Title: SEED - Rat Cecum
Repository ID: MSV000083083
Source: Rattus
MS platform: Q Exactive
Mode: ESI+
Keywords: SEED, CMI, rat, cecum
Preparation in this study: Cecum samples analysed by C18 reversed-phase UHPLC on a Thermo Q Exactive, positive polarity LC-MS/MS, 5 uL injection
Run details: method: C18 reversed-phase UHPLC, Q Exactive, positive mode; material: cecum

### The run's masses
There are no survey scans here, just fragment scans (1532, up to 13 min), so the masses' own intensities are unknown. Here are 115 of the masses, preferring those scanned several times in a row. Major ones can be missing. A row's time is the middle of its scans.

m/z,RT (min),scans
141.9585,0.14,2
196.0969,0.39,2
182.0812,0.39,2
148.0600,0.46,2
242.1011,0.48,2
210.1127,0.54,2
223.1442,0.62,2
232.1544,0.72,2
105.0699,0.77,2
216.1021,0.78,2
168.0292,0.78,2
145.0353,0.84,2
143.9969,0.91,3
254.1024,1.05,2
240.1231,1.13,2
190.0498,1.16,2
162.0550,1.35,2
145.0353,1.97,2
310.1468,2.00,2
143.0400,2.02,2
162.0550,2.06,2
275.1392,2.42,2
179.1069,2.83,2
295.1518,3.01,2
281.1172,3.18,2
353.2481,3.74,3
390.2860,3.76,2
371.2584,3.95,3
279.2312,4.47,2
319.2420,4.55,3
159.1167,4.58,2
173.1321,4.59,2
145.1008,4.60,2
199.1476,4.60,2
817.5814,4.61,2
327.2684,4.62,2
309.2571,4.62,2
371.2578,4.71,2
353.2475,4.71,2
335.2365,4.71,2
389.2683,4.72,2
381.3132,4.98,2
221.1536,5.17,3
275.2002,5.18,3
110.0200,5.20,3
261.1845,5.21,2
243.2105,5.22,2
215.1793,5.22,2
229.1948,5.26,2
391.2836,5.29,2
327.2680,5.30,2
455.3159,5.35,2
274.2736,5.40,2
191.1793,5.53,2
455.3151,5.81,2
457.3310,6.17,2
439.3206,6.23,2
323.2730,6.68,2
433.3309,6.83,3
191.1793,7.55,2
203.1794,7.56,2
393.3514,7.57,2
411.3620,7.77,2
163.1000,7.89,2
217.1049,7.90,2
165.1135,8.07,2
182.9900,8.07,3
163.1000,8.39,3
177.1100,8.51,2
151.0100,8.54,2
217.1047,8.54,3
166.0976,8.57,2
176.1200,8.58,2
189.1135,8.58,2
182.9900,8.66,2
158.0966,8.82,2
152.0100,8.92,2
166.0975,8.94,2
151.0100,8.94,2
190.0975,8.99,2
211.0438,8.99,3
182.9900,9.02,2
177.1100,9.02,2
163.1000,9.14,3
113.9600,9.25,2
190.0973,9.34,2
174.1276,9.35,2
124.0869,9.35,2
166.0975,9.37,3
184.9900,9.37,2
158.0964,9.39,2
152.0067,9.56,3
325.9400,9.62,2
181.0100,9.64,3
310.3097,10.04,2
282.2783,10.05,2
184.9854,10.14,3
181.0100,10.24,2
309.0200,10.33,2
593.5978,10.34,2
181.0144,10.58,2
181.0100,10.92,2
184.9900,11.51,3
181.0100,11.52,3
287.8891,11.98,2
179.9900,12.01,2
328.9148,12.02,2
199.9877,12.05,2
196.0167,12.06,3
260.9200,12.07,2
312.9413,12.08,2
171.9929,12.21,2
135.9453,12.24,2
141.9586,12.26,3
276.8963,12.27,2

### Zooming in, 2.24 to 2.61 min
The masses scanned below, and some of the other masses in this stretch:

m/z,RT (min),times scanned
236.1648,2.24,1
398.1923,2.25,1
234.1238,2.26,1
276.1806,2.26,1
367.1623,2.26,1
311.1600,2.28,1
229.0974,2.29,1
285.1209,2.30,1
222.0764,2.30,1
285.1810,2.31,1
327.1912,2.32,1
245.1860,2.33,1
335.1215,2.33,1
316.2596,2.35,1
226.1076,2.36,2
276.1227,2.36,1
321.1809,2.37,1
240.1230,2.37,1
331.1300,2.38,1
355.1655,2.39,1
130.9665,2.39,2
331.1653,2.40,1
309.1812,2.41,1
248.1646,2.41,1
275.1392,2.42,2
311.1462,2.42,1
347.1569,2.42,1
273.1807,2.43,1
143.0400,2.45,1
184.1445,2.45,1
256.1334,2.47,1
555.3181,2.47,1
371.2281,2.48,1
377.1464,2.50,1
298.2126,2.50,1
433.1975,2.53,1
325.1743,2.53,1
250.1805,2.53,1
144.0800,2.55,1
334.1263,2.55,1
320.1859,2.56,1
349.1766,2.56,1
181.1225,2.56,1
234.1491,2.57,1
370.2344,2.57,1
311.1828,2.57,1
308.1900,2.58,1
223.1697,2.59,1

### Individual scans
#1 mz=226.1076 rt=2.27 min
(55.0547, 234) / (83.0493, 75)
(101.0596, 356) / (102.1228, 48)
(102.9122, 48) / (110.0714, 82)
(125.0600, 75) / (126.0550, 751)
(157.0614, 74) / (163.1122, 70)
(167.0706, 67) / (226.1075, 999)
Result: Ion formula probably C11H16NO4+. (p = 0.63).
Ranked candidates for C11H15NO4 [M+H]+: 0.35 5-(3-hydroxy-2-methyl-4-oxo-1-pyridinyl)pentanoic acid, Cc1c(O)c(=O)ccn1CCCCC(=O)O; 0.65 none of these
Peaks: 226.1075 C11H16NO4+ (precursor); 167.0706 C9H11O3+; 126.0550 C6H8NO2+; 125.0600 C7H9O2+; 101.0596 C5H9O2+; 83.0493 C5H7O+; 55.0547 C4H7+

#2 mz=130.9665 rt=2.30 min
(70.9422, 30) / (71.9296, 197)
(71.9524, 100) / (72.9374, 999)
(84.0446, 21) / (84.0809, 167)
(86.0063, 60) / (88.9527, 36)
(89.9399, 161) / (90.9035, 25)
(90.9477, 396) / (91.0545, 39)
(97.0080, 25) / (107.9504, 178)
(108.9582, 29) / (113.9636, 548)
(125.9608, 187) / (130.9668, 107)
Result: Reads as inorganic or metal-containing ion. (p = 0.80)

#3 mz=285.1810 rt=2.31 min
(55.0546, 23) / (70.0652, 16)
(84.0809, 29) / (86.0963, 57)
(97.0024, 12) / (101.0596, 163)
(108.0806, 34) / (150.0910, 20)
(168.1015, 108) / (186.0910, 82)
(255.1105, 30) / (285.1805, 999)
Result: Ion C14H25N2O4+, likely [M+H]+ of C14H24N2O4; structure open. This scan alone may not settle the call. (p = 0.76).
Peaks: 285.1805 C14H25N2O4+ (precursor); 186.0910 C12H12NO+; 168.1015 C9H14NO2+; 150.0910 C9H12NO+; 108.0806 C7H10N+; 101.0596 C5H9O2+; 97.0024 C3HN2O2+; 86.0963 C5H12N+; 84.0809 C5H10N+; 70.0652 C4H8N+; 55.0546 C4H7+

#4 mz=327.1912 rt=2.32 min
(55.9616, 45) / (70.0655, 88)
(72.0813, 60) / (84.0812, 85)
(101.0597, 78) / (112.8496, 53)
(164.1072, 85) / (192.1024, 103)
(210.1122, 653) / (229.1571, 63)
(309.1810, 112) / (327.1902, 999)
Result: Ion formula probably C16H27N2O5+. Another ion of the same compound would help confirm this. (p = 0.66).
Peaks: 327.1902 C16H27N2O5+ (precursor); 309.1810 C16H25N2O4+; 210.1122 C11H16NO3+; 192.1024 C11H14NO2+; 164.1072 C10H14NO+; 101.0597 C5H9O2+; 84.0812 C5H10N+; 72.0813 C4H10N+; 70.0655 C4H8N+

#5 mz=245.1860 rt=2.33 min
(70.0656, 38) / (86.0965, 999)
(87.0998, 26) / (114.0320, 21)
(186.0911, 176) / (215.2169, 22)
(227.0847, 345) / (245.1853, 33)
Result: Ion C12H25N2O3+, likely [M+H]+ of C12H24N2O3; structure open. This scan alone may not settle the call. (p = 0.87).
Ranked candidates for C12H24N2O3 [M+H]+: 0.24 Leucylleucine, CC(C)CC(N)C(=O)NC(CC(C)C)C(=O)O; 0.03 H-Leu-Ile-OH, CCC(C)C(NC(=O)C(N)CC(C)C)C(=O)O; 0.03 H-Ile-Leu-OH, CCC(C)C(N)C(=O)NC(CC(C)C)C(=O)O; 0.70 none of these
Peaks: 245.1853 C12H25N2O3+ (precursor); 86.0965 C5H12N+

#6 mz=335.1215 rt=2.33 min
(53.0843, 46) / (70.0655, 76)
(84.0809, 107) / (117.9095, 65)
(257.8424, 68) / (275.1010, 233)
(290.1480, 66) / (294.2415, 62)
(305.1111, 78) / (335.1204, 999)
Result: Formula candidates: C14H20N2NaO6+ 0.08. Mass differences fit CH2O to 305.1111, C2H4O2 to 275.1010. Low-mass fragments fit 84.0809 C5H10N+, 70.0655 C4H8N+. Commonly read as 84.0809 (lysine or pipecolate immonium), 70.0655 (proline immonium), though other structures fit.

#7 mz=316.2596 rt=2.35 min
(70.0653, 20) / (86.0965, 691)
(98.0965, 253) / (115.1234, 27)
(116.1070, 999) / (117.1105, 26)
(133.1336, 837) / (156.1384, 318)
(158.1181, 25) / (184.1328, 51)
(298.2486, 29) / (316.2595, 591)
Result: Formula candidates: C16H34N3O3+ 0.89. Top candidate: [M+H]+ of C16H33N3O3. If C16H34N3O3+: assigned ions: 184.1328 C10H18NO2+, 156.1384 C9H18NO+, 133.1336 C6H17N2O+, 116.1070 C6H14NO+, 98.0965 C6H12N+, 86.0965 C5H12N+.

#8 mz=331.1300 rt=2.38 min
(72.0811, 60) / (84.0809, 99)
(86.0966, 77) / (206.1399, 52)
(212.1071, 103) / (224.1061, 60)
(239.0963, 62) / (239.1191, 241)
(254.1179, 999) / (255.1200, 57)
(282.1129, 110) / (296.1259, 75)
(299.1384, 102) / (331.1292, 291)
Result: Formula candidates: C17H19N2O5+ 0.19. Low-mass fragments fit 86.0966 C5H12N+, 84.0809 C5H10N+, 72.0811 C4H10N+.

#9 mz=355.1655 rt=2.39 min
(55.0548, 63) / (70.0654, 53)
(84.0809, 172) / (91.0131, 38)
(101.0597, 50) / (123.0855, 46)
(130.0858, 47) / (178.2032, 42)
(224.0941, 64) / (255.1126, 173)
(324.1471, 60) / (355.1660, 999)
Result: Ion formula probably C20H23N2O4+. Another ion of the same compound would help confirm this. (p = 0.55).
Peaks: 355.1660 C20H23N2O4+ (precursor); 324.1471 C19H20N2O3+•; 255.1126 C15H15N2O2+; 224.0941 C14H12N2O+•; 130.0858 C6H12NO2+; 101.0597 C5H9O2+; 84.0809 C5H10N+; 70.0654 C4H8N+; 55.0548 C4H7+

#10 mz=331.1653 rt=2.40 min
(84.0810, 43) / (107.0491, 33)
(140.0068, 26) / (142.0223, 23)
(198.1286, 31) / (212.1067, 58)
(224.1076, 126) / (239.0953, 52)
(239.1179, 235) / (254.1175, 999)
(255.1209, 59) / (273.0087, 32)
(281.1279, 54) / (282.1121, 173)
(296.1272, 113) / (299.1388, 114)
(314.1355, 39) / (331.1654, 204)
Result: Ion formula probably C18H23N2O4+. (p = 0.62).
Peaks: 331.1654 C18H23N2O4+ (precursor); 299.1388 C17H19N2O3+; 296.1272 C18H18NO3+; 282.1121 C17H16NO3+; 281.1279 C17H17N2O2+; 254.1175 C16H16NO2+; 239.1179 C15H15N2O+; 224.1076 C15H14NO+; 212.1067 C14H14NO+; 84.0810 C5H10N+

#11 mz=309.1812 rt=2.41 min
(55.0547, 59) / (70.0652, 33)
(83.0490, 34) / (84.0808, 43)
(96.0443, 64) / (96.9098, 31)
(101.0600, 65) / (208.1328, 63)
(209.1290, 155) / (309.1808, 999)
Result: Ion C16H25N2O4+, likely [M+H]+ of C16H24N2O4; structure open. This scan alone may not settle the call. (p = 0.77).
Peaks: 309.1808 C16H25N2O4+ (precursor); 209.1290 C11H17N2O2+; 208.1328 C12H18NO2+; 101.0600 C5H9O2+; 96.0443 C5H6NO+; 84.0808 C5H10N+; 83.0490 C5H7O+; 70.0652 C4H8N+; 55.0547 C4H7+

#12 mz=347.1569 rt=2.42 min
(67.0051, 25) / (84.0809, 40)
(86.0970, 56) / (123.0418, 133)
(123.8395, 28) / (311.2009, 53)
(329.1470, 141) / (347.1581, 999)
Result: Ion formula probably C16H24N2NaO5+. This scan alone may not settle the call. (p = 0.69).
Peaks: 347.1581 C16H24N2NaO5+ (precursor); 329.1470 C16H22N2NaO4+; 123.0418 C5H8NaO2+; 86.0970 C5H12N+; 84.0809 C5H10N+; 67.0051 C3HNO+•

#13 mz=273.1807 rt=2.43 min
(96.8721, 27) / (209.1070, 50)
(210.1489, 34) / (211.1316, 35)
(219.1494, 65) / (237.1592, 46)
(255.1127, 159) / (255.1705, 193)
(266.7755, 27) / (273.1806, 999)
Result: Ion formula probably C13H25N2O4+. (p = 0.50).
Peaks: 273.1806 C13H25N2O4+ (precursor); 255.1705 C13H23N2O3+; 237.1592 C13H21N2O2+; 219.1494 C13H19N2O+; 210.1489 C12H20NO2+

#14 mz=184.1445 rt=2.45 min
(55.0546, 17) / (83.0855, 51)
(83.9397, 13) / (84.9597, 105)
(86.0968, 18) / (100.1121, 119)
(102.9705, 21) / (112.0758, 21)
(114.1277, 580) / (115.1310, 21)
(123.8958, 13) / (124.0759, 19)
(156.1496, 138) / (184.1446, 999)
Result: Ion C9H18N3O+, likely [M+H]+ of C9H17N3O; structure open. (p = 0.87).
Ranked candidates for C9H17N3O [M+H]+: 0.16 CCCCCC1C(=O)N=C(N)N1C (in silico); 0.84 none of these
Peaks: 184.1446 C9H18N3O+ (precursor); 156.1496 C8H18N3+; 114.1277 C7H16N+; 100.1121 C6H14N+; 83.0855 C6H11+

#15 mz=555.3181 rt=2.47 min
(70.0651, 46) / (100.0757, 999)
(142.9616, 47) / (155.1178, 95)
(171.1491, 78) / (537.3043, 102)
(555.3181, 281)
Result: Low-mass fragments fit 155.1178 C8H15N2O+, 100.0757 C5H10NO+.

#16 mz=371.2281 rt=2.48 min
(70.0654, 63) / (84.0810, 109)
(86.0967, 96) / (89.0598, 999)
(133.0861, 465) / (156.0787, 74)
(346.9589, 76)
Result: Formula candidates: C17H31N4O5+ 0.54. Top candidate: [M+H]+ of C17H30N4O5. If C17H31N4O5+: fragments: 86.0967 C5H12N+, 84.0810 C5H10N+, 70.0654 C4H8N+.

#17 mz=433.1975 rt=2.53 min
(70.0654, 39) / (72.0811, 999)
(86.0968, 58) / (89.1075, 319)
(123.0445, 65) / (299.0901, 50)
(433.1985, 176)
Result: Formula candidates: C22H29N2O7+ 0.37. Low-mass fragments fit 123.0445 C7H7O2+, 89.1075 C4H13N2+, 86.0968 C5H12N+, 72.0811 C4H10N+.

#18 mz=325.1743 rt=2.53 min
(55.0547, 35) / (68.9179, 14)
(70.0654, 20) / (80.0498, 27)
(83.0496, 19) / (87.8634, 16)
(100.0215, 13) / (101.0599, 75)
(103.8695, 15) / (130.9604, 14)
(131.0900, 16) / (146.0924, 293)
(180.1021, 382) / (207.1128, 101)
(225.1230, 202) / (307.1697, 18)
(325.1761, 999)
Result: Ion formula probably C16H25N2O5+. This scan alone may not settle the call. (p = 0.57).
Peaks: 325.1761 C16H25N2O5+ (precursor); 225.1230 C11H17N2O3+; 207.1128 C11H15N2O2+; 180.1021 C10H14NO2+; 101.0599 C5H9O2+; 83.0496 C5H7O+; 80.0498 C5H6N+; 70.0654 C4H8N+; 55.0547 C4H7+

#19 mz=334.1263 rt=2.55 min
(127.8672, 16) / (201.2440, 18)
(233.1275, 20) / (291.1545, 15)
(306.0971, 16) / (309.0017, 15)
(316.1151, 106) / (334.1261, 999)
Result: Ion formula probably C15H21NNaO6+. This scan alone may not settle the call. (p = 0.71).
Peaks: 334.1261 C15H21NNaO6+ (precursor); 316.1151 C15H19NNaO5+

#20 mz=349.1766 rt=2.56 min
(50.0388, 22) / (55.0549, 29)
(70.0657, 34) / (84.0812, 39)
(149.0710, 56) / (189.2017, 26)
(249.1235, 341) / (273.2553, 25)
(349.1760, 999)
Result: Ion formula probably C18H25N2O5+. This scan alone may not settle the call. (p = 0.69).
Peaks: 349.1760 C18H25N2O5+ (precursor); 249.1235 C13H17N2O3+; 149.0710 C8H9N2O+; 84.0812 C5H10N+; 70.0657 C4H8N+; 55.0549 C4H7+

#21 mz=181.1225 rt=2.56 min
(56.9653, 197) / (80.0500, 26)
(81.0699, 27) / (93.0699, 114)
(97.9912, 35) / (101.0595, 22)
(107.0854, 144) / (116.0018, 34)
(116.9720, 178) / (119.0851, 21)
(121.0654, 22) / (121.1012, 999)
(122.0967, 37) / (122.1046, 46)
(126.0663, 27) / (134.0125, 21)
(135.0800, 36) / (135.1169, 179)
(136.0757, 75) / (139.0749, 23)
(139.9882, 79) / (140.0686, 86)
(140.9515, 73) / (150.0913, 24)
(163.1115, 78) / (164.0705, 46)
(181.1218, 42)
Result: Ion C11H17O2+, likely [M+H]+ of C11H16O2; structure open. (p = 0.81).
Ranked candidates for C11H16O2 [M+H]+: 0.30 Dihydroactinidiolide, CC1(C)CCCC2(C)OC(=O)C=C12; 0.08 5,6,7a-trimethyl-3,3a,4,7-tetrahydro-1-benzofuran-2-one, CC1=C(C)CC2(C)OC(=O)CC2C1; 0.05 O=C1CC2CCCC3CCCC32O1; 0.04 6,6,8-trimethyl-2-oxabicyclo[3.3.1]non-7-en-3-one, CC1=CC(C)(C)C2CC(=O)OC1C2; 0.03 7-oxatricyclo[4.3.3.01,6]dodecan-8-one, O=C1CC23CCCCC2(CCC3)O1; 0.50 none of these
Peaks: 181.1218 C11H17O2+ (precursor); 163.1115 C11H15O+; 135.1169 C10H15+; 121.1012 C9H13+; 107.0854 C8H11+; 93.0699 C7H9+

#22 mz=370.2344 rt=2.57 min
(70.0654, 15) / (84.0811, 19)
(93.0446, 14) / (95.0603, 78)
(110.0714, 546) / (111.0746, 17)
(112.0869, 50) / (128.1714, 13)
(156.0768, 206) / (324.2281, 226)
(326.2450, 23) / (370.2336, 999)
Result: Ion formula probably C18H32N3O5+. (p = 0.84).
Peaks: 370.2336 C18H32N3O5+ (precursor); 326.2450 C17H32N3O3+; 324.2281 C17H30N3O3+; 156.0768 C6H10N3O2+; 112.0869 C5H10N3+; 110.0714 C5H8N3+; 95.0603 C5H7N2+

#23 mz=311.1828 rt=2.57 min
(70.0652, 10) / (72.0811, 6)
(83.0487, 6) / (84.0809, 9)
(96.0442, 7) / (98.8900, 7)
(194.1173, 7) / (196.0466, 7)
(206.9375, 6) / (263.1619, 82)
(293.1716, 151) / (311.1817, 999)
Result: Ion formula probably C15H28NaO5+. (p = 0.58).
Peaks: 311.1817 C15H28NaO5+ (precursor); 293.1716 C15H26NaO4+; 263.1619 C14H24NaO3+

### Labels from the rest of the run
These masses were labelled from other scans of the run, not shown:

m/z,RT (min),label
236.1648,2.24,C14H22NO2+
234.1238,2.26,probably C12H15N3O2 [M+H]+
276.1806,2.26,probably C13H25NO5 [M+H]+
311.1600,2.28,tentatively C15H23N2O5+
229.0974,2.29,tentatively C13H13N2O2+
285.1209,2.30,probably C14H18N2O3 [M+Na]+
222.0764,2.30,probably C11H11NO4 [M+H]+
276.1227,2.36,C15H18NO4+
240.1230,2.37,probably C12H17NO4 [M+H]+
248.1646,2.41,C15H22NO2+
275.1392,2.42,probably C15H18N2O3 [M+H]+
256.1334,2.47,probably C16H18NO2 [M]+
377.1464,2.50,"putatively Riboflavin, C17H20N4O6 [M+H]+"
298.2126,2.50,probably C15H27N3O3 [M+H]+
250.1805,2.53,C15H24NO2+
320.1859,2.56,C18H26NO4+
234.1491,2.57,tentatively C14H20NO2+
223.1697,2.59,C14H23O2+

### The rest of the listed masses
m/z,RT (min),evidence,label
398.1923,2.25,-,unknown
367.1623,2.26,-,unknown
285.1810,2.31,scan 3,probably C14H24N2O4 [M+H]+
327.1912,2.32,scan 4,tentatively C16H27N2O5+
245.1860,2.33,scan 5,probably C12H24N2O3 [M+H]+
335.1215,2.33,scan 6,unknown
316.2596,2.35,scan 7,unknown
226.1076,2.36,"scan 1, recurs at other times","tentatively C11H16NO4+ (perhaps background, or a peak's tail)"
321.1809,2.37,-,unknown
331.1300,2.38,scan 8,unknown
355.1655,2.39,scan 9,tentatively C20H23N2O4+
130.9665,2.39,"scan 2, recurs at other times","probably an inorganic or metal-containing ion (perhaps background, or a peak's tail)"
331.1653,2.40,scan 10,tentatively C18H23N2O4+
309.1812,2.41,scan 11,probably C16H24N2O4 [M+H]+
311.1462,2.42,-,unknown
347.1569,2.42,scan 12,tentatively C16H24N2NaO5+
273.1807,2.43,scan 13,tentatively C13H25N2O4+
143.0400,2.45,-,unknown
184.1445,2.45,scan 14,probably C9H17N3O [M+H]+
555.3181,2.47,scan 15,unknown
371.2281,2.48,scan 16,unknown
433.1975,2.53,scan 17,unknown
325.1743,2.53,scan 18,tentatively C16H25N2O5+
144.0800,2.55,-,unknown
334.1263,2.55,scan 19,tentatively C15H21NNaO6+
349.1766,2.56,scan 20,tentatively C18H25N2O5+
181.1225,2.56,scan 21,probably C11H16O2 [M+H]+
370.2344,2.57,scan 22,tentatively C18H32N3O5+
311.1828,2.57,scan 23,tentatively C15H28NaO5+
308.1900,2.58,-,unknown